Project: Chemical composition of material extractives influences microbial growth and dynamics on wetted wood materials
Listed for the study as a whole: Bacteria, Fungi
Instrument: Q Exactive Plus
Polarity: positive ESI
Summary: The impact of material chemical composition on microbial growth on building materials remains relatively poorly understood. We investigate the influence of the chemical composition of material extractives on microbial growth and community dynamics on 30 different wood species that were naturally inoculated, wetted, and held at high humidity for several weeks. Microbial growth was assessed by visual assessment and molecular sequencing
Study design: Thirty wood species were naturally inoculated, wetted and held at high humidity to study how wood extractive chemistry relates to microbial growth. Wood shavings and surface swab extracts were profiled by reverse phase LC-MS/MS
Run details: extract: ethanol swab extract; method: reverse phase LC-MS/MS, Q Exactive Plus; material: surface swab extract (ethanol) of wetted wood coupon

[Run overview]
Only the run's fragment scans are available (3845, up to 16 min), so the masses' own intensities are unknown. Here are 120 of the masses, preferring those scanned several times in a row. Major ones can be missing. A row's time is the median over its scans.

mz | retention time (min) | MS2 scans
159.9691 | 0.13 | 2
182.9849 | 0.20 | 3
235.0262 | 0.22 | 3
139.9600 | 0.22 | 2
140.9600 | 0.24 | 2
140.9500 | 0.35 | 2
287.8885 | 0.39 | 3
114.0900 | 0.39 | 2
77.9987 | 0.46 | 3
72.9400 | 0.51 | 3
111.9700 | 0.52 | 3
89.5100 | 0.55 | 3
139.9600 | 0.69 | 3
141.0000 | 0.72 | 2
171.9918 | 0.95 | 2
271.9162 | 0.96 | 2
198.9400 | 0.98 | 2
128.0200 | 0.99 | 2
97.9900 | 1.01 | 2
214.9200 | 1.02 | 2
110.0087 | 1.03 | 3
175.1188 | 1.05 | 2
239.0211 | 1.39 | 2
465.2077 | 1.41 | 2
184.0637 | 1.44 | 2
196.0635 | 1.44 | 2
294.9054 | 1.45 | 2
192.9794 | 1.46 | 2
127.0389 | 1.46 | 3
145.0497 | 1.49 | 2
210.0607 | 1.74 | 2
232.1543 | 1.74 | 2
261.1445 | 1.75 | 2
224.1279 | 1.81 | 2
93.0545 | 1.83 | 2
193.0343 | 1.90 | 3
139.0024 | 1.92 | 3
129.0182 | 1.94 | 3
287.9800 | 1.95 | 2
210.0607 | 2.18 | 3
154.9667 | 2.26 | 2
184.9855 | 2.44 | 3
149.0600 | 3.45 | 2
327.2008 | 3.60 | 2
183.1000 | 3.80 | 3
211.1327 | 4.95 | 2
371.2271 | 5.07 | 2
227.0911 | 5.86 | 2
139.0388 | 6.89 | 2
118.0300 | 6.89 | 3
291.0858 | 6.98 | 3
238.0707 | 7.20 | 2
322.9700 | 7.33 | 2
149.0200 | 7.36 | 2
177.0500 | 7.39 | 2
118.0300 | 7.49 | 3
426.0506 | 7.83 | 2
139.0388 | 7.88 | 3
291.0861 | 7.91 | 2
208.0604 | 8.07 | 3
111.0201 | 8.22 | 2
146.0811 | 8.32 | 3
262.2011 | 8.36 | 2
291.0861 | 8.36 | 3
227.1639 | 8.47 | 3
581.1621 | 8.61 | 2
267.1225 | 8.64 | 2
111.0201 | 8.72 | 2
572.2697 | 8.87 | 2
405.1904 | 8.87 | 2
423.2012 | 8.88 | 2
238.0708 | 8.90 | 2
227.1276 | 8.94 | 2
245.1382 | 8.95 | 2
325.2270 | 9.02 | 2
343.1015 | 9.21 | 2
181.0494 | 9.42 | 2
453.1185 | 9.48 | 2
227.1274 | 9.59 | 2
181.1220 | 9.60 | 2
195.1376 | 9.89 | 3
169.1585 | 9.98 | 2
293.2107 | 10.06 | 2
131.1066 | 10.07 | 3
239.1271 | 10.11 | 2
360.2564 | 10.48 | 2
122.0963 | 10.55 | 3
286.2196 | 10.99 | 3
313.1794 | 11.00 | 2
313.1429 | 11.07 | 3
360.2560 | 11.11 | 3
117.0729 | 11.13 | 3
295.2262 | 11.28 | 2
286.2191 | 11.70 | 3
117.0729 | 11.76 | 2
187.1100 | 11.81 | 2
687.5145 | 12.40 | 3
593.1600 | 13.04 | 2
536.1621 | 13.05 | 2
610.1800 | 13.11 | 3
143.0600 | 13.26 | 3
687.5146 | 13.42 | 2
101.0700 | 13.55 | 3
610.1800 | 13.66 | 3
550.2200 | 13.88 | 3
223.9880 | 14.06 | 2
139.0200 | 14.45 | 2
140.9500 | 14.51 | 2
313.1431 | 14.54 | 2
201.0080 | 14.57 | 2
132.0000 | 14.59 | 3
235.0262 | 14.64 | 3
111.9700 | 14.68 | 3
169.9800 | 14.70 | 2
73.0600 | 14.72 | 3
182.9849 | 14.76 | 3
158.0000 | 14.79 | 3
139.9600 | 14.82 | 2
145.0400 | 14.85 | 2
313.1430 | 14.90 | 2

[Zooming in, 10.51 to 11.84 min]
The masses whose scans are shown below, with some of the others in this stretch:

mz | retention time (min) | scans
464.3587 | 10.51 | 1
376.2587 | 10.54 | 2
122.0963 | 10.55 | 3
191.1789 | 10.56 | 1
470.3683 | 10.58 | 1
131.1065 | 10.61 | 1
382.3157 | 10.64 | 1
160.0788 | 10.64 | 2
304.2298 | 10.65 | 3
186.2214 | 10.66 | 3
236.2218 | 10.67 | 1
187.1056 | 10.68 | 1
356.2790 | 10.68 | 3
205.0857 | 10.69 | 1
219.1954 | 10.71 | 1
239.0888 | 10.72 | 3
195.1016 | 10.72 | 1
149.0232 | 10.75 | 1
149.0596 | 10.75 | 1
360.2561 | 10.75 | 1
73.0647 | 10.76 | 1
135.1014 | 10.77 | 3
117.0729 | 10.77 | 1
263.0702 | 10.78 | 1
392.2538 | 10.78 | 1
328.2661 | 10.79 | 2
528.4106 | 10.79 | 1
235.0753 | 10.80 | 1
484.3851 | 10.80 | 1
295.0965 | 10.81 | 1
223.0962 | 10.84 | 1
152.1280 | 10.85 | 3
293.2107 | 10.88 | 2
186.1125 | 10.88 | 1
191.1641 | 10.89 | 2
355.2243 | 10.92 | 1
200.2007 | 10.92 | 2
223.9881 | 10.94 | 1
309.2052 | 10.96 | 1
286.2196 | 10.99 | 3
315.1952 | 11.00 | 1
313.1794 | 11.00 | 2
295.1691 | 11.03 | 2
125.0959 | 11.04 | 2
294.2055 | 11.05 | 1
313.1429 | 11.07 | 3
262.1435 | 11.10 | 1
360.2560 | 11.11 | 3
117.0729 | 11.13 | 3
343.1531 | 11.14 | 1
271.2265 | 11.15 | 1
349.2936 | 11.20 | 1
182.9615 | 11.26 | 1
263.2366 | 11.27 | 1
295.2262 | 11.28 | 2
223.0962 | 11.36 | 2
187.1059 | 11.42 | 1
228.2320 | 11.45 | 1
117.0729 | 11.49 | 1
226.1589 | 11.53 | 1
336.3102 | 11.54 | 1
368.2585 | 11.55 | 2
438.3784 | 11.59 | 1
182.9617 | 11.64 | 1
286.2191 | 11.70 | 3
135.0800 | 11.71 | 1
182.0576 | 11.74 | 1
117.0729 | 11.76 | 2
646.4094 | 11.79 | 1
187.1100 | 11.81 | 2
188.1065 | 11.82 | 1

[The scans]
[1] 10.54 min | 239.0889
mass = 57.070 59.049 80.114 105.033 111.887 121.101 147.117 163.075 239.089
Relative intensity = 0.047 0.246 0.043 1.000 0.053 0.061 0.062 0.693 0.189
[M+Na]+ of C10H16O5; best candidate, uncertain: Lactone G (AA-DEG), O=C1CCCCC(=O)OCCOCCO1. Another ion of the same compound would help confirm this. Estimated probability 0.58.

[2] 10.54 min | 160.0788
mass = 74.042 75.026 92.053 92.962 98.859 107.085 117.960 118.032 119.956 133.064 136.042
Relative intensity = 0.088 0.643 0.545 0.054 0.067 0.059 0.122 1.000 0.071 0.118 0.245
Assigned ions: 118.032 C4H8NOS+, 75.026 C3H7S+. Best ion formula, uncertain: C7H14NOS+. Estimated probability 0.57.

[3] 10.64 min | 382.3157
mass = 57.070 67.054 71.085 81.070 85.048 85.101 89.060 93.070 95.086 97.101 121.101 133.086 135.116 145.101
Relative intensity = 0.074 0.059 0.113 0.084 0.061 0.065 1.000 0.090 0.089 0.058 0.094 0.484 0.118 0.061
C19H44NO6+; most likely C19H40O6 as [M+NH4]+. No structure assigned. A better scan would help confirm this. Estimated probability 0.90.
Structure candidates for C19H40O6 [M+NH4]+, most likely first: 3,6,9,12,15-Pentaoxatetracosan-1-ol, CCCCCCCCCOCCOCCOCCOCCOCCO: 33%; CCC(C)CCCCCOCCOCCOCCOCCOCCO: 7%; CCCCCCC(C)COCCOCCOCCOCCOCCO: 6%; CCCC(C)CCCCOCCOCCOCCOCCOCCO: 5%; CCCCCC(C)CCOCCOCCOCCOCCOCCO: 5%; something else: 44%

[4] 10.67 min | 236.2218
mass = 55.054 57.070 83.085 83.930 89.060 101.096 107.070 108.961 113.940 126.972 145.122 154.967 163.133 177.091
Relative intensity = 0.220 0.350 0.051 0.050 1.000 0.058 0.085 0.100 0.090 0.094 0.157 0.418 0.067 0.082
Assigned product ions: 107.070 C4H11O3+, 57.070 C4H9+, 55.054 C4H7+. C12H30NO3+; most likely C12H26O3 as [M+NH4]+. No structure assigned. Estimated probability 0.91.
Structure candidates for C12H26O3 [M+NH4]+, most likely first: 1-[2-(2-butoxyethoxy)ethoxy]butane, CCCCOCCOCCOCCCC: 59%; something else: 41%

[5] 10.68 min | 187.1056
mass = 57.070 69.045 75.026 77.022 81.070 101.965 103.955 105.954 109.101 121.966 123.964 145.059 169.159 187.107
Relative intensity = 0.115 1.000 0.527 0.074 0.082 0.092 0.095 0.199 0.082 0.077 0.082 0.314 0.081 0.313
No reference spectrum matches. No formula scored well. Precursor loses C3H6 to 145.059. Low-mass fragments fit 145.059 C5H9N2O3+, 77.022 C2H5O3+, 69.045 C3H5N2+, 57.070 C4H9+.

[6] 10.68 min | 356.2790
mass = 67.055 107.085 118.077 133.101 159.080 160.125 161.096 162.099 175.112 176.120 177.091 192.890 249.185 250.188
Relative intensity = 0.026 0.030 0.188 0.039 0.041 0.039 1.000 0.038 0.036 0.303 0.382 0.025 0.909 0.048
Assigned ions: 177.091 C11H13O2+, 161.096 C11H13O+, 159.080 C11H11O+. [M+NH4]+ of C20H34O4; best candidate, uncertain: 1,4-bis(2-tert-butylperoxypropan-2-yl)benzene, CC(C)(C)OOC(C)(C)c1ccc(C(C)(C)OOC(C)(C)C)cc1. Estimated probability 0.57.
Structure candidates for C20H34O4 [M+NH4]+, most likely first: 1,4-bis(2-tert-butylperoxypropan-2-yl)benzene, CC(C)(C)OOC(C)(C)c1ccc(C(C)(C)OOC(C)(C)C)cc1: 57%; something else: 43%

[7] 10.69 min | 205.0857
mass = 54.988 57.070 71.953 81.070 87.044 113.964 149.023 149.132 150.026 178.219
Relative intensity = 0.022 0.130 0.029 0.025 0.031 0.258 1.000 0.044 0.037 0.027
Fragment formulas: 149.023 C8H5O3+, 57.070 C4H9+. Likely Monobutyl phthalate, CCCCOC(=O)c1ccccc1C(=O)O (C12H14O4, [M+H-H2O]+). Estimated probability 0.73.
Structure candidates for C12H14O4 [M+H-H2O]+, most likely first: Monobutyl phthalate, CCCCOC(=O)c1ccccc1C(=O)O: 73%; something else: 27%

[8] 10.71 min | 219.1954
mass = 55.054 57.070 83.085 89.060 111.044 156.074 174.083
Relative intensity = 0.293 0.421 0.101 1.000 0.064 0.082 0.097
Comes out with scan 4, and together they fit one molecule, C12H26O3, as [M+NH4]+ there and [M+H]+ here. That would make the ion C12H27O3+.

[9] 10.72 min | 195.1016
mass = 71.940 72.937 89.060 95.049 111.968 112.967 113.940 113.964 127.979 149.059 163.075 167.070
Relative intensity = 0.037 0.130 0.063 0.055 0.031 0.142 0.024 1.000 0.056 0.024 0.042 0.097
Assigned ions: 167.070 C9H11O3+, 163.075 C10H11O2+, 95.049 C6H7O+. C11H15O3+; most likely C11H14O3 as [M+H]+. No structure assigned. Much of the strong signal is not assigned to this ion.

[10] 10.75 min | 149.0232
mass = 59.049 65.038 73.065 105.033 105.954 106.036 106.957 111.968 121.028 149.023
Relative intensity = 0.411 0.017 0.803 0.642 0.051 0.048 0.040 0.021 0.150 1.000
Best ion formula, uncertain: C8H5O3+. A better scan would help confirm this.

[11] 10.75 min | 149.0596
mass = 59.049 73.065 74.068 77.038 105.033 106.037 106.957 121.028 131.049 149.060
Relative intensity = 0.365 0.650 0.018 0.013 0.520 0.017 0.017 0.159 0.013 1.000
Fragments: 121.028 C7H5O2+, 105.033 C7H5O+. Ion formula C9H9O2+; adduct and structure open.

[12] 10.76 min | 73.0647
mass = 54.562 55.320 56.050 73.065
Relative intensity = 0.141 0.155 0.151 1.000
Ion formula C4H9O+; adduct and structure open. A better scan would help confirm this.

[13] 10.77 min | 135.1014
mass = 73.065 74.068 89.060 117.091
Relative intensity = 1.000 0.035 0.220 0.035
Likely 2-(2-Ethoxyethoxy)ethanol, CCOCCOCCO (C6H14O3, [M+H]+). Estimated probability 0.80. Class: Organooxygen compounds.
Structure candidates for C6H14O3 [M+H]+, most likely first: 2-(2-Ethoxyethoxy)ethanol, CCOCCOCCO: 80%; something else: 20%

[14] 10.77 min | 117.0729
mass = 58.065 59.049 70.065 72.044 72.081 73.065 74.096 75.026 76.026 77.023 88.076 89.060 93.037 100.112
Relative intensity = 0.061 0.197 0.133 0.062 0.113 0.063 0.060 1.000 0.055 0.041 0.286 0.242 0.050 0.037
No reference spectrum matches. No formula scored well. Precursor loses C3H6 to 75.026.

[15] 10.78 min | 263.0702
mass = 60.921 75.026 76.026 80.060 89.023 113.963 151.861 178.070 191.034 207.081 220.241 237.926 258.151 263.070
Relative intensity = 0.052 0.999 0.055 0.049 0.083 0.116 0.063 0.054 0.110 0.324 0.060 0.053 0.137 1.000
Ion formula C17H11O3+; adduct and structure open. A better scan would help confirm this.

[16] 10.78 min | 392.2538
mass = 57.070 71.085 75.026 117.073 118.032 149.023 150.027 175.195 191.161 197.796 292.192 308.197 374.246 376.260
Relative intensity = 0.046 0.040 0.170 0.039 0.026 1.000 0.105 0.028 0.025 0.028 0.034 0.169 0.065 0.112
Assigned product ions: 374.246 C21H32N3O3+, 149.023 C8H5O3+, 57.070 C4H9+. Best ion formula, uncertain: C21H34N3O4+. Estimated probability 0.58.

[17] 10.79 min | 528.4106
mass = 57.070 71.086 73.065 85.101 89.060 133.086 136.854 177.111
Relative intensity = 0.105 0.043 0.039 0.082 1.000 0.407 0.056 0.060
Fragments: 133.086 C6H13O3+, 89.060 C4H9O2+, 85.101 C6H13+, 57.070 C4H9+. [M+NH4]+ of C26H54O9; a weak lead is CCCCCCCCCCOCCOCCOCCOCCOCCOCCOCCOCCO or something close to it. Estimated probability 0.70. Class: Organooxygen compounds.

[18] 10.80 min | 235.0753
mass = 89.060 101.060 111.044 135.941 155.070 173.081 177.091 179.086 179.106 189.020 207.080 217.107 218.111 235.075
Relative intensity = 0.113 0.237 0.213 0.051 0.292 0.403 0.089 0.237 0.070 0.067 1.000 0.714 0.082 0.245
Assigned product ions: 207.080 C15H11O+, 179.086 C14H11+. C16H11O2+; most likely C16H10O2 as [M+H]+. No structure assigned.

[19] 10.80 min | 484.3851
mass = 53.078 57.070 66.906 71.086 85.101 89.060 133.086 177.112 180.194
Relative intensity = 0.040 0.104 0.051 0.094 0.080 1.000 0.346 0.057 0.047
Peaks explained: 133.086 C6H13O3+, 89.060 C4H9O2+. [M+NH4]+ of C24H50O8; a weak lead is CCCCCCCCCCOCCOCCOCCOCCOCCOCCOCCO or something close to it. Estimated probability 0.65. Class: Organooxygen compounds.

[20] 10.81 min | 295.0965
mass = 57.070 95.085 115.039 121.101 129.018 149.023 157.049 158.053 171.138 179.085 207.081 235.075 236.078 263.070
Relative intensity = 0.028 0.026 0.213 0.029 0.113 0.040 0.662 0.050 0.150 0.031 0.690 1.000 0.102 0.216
Assigned product ions: 235.075 C16H11O2+, 207.081 C15H11O+. C18H15O4+; most likely C18H14O4 as [M+H]+. No structure assigned. Estimated probability 0.85.
Structure candidates for C18H14O4 [M+H]+, most likely first: methyl 2-(1,3-dioxo-2-phenylinden-2-yl)acetate, COC(=O)CC1(c2ccccc2)C(=O)c2ccccc2C1=O: 17%; something else: 83%

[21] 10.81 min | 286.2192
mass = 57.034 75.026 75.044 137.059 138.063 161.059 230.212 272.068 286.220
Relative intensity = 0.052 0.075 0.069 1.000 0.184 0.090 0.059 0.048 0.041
Best ion formula, uncertain: C12H32NO6+. Another ion of the same compound would help confirm this.

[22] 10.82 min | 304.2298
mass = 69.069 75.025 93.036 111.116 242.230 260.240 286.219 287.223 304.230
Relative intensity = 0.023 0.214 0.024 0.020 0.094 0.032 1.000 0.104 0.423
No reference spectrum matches. Tentative formulas, best first: C19H30NO2+ 0.77; C16H34NO2S+ 0.23. The first would be C19H29NO2 as [M+H]+. Precursor loses H2O to 286.219.

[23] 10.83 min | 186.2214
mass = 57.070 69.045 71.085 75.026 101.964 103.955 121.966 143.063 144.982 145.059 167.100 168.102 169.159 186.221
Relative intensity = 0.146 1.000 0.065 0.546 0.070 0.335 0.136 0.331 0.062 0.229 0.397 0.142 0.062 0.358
Best ion formula, uncertain: C12H28N+. A better scan would help confirm this. Much of the strong signal is not assigned to this ion.

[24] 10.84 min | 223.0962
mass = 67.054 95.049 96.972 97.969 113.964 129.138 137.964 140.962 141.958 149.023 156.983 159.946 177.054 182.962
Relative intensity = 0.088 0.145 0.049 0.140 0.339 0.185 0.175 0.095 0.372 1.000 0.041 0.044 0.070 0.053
Fragments: 177.054 C10H9O3+, 149.023 C8H5O3+, 95.049 C6H7O+, 67.054 C5H7+. [M+H]+ of C12H14O4; best candidate, uncertain: Diethyl phthalate, CCOC(=O)c1ccccc1C(=O)OCC. Much of the strong signal is not assigned to this ion.

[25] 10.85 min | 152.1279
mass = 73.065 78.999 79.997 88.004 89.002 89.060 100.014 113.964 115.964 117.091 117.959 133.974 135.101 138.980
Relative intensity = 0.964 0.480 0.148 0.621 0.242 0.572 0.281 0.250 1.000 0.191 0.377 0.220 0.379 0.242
Assigned ions: 135.101 C6H15O3+, 117.091 C6H13O2+, 89.060 C4H9O2+, 73.065 C4H9O+. Ion formula C6H18NO3+; adduct and structure open. Much of the strong signal is not assigned to this ion.

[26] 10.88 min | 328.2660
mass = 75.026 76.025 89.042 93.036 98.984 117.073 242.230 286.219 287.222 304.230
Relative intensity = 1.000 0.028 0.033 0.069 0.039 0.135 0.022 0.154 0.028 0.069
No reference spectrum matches. Tentative formulas, best first: C19H38NOS+ 0.13. Precursor loses C3H6 to 286.219.

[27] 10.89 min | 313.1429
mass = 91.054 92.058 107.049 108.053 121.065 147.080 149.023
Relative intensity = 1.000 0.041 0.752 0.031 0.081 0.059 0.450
Peaks explained: 149.023 C8H5O3+, 107.049 C7H7O+, 91.054 C7H7+. C19H21O4+; most likely C19H20O4 as [M+H]+. No structure assigned. Estimated probability 0.99.

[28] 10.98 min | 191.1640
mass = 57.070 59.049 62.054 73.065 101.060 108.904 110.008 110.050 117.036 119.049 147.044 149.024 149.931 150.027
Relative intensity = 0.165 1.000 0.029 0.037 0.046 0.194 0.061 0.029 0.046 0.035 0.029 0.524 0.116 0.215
Peaks explained: 101.060 C5H9O2+, 59.049 C3H7O+, 57.070 C4H9+. C10H23O3+; most likely C10H22O3 as [M+H]+. No structure assigned. Estimated probability 0.96.
Structure candidates for C10H22O3 [M+H]+, most likely first: 1-(1-butoxypropan-2-yloxy)propan-2-ol, CCCCOCC(C)OCC(C)O: 17%; 3-(3-butoxypropoxy)propan-1-ol, CCCCOCCCOCCCO (in silico): 3%; something else: 80%

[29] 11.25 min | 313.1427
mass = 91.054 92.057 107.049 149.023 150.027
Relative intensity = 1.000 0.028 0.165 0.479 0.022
Fragments: 149.023 C8H5O3+, 107.049 C7H7O+, 91.054 C7H7+. C19H21O4+; most likely C19H20O4 as [M+H]+. No structure assigned. Estimated probability 0.99.

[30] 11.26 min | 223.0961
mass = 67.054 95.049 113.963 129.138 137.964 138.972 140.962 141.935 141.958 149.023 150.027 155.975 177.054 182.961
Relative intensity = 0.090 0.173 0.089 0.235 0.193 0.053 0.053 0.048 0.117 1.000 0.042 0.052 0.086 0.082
Assigned product ions: 149.023 C8H5O3+, 95.049 C6H7O+. Diethyl phthalate, CCOC(=O)c1ccccc1C(=O)OCC or a close isomer (C12H14O4, [M+H]+). Estimated probability 0.94. Class: Benzene and substituted derivatives.
Structure candidates for C12H14O4 [M+H]+, most likely first: Diethyl phthalate, CCOC(=O)c1ccccc1C(=O)OCC: 47%; something else: 53%

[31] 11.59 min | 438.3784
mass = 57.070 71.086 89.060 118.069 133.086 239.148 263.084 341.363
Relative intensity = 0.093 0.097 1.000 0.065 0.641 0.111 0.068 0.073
Assigned ions: 239.148 C10H23O6+, 71.086 C5H11+, 57.070 C4H9+. C23H52NO6+; most likely C23H48O6 as [M+NH4]+. No structure assigned. Estimated probability 0.94. Class: Organooxygen compounds.

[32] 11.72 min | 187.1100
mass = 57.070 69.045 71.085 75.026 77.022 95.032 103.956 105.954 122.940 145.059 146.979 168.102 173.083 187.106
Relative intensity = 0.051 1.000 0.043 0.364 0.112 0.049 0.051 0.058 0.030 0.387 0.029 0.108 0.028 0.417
Best ion formula, uncertain: C13H15O+. Possibly formed in the source. Much of the strong signal is not assigned to this ion.

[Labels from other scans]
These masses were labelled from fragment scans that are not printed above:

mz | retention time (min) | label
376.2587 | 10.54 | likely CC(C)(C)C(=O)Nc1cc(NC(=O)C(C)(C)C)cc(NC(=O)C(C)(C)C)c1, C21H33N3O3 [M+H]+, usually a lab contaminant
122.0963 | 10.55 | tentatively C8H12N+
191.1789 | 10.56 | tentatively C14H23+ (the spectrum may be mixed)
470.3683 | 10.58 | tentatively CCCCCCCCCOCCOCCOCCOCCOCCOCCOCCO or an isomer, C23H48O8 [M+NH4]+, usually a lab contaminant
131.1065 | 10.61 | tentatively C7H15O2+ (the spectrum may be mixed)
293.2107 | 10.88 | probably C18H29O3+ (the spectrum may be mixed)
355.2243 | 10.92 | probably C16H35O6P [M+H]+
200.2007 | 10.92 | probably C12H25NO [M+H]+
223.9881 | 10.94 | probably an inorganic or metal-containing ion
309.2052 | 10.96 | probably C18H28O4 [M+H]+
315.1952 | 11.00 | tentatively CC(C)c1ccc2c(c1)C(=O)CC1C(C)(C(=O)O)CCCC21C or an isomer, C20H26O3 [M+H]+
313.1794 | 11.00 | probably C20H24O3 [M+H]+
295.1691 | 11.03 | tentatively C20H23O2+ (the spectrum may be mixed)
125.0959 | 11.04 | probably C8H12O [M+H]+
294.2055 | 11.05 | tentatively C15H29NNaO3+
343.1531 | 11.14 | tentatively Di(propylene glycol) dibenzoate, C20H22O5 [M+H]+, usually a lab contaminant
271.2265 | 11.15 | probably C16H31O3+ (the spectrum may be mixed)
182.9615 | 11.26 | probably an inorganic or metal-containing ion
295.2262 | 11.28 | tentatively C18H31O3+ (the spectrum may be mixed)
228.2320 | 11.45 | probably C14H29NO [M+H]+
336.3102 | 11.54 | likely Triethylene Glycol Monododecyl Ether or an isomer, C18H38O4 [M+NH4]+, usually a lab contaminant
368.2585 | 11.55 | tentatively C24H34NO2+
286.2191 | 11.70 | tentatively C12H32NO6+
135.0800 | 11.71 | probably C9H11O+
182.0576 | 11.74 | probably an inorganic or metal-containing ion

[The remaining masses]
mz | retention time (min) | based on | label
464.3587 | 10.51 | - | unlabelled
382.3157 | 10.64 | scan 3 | probably C19H40O6 [M+NH4]+
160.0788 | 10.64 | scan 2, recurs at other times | tentatively C7H14NOS+ (perhaps background, or a peak's tail)
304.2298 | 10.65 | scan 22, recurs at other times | unlabelled (perhaps background, or a peak's tail)
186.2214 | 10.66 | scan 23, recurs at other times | tentatively C12H28N+ (the spectrum may be mixed) (perhaps background, or a peak's tail)
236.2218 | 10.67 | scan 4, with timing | probably [M+NH4]+ of the molecule that gives 219.1954 (C12H26O3)
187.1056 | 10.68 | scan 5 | unlabelled
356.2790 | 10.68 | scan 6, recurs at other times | tentatively 1,4-bis(2-tert-butylperoxypropan-2-yl)benzene, C20H34O4 [M+NH4]+, usually a lab contaminant (perhaps background, or a peak's tail)
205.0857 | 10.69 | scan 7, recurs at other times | likely Monobutyl phthalate, C12H14O4 [M+H-H2O]+, usually a lab contaminant (perhaps background, or a peak's tail)
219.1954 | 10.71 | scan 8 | probably C12H26O3 [M+H]+
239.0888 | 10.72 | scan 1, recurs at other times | tentatively Lactone G (AA-DEG), C10H16O5 [M+Na]+, usually a lab contaminant (perhaps background, or a peak's tail)
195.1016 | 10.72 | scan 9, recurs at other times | probably C11H14O3 [M+H]+ (the spectrum may be mixed) (perhaps background, or a peak's tail)
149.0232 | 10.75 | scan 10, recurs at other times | tentatively C8H5O3+ (perhaps background, or a peak's tail)
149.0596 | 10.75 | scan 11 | probably C9H9O2+
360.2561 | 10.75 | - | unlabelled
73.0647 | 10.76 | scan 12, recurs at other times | probably C4H9O+ (perhaps background, or a peak's tail)
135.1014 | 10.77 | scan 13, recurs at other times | likely 2-(2-Ethoxyethoxy)ethanol, C6H14O3 [M+H]+, usually a lab contaminant (perhaps background, or a peak's tail)
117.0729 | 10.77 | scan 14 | unlabelled
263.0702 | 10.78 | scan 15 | probably C17H11O3+
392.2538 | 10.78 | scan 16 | tentatively C21H34N3O4+
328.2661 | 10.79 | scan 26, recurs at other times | unlabelled (perhaps background, or a peak's tail)
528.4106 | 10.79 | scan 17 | tentatively CCCCCCCCCCOCCOCCOCCOCCOCCOCCOCCOCCO or an isomer, C26H54O9 [M+NH4]+, usually a lab contaminant
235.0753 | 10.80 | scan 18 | probably C16H10O2 [M+H]+
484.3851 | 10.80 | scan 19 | tentatively CCCCCCCCCCOCCOCCOCCOCCOCCOCCOCCO or an isomer, C24H50O8 [M+NH4]+, usually a lab contaminant
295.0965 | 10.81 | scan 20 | probably C18H14O4 [M+H]+
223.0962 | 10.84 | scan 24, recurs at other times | tentatively Diethyl phthalate, C12H14O4 [M+H]+ (the spectrum may be mixed), usually a lab contaminant (perhaps background, or a peak's tail)
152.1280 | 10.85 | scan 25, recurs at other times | probably C6H18NO3+ (the spectrum may be mixed) (perhaps background, or a peak's tail)
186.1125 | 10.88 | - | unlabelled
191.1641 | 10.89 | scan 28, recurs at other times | probably C10H22O3 [M+H]+ (perhaps background, or a peak's tail)
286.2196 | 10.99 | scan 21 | tentatively C12H32NO6+
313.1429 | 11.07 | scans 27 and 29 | probably C19H20O4 [M+H]+
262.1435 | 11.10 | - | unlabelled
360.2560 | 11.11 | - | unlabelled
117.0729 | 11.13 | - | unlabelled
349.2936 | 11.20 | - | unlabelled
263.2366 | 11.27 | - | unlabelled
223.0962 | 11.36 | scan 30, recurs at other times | Diethyl phthalate or an isomer, C12H14O4 [M+H]+, usually a lab contaminant (perhaps background, or a peak's tail)
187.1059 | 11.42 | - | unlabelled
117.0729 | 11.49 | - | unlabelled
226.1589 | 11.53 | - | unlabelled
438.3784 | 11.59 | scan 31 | probably C23H48O6 [M+NH4]+
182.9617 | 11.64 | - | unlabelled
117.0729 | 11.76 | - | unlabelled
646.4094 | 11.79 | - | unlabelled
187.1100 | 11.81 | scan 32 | tentatively C13H15O+ (the spectrum may be mixed)
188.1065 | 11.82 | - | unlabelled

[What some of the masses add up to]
- At 10.71 min, 2 masses probably come from one molecule, C12H26O3: 219.1954 [M+H]+ and 236.2218 [M+NH4]+.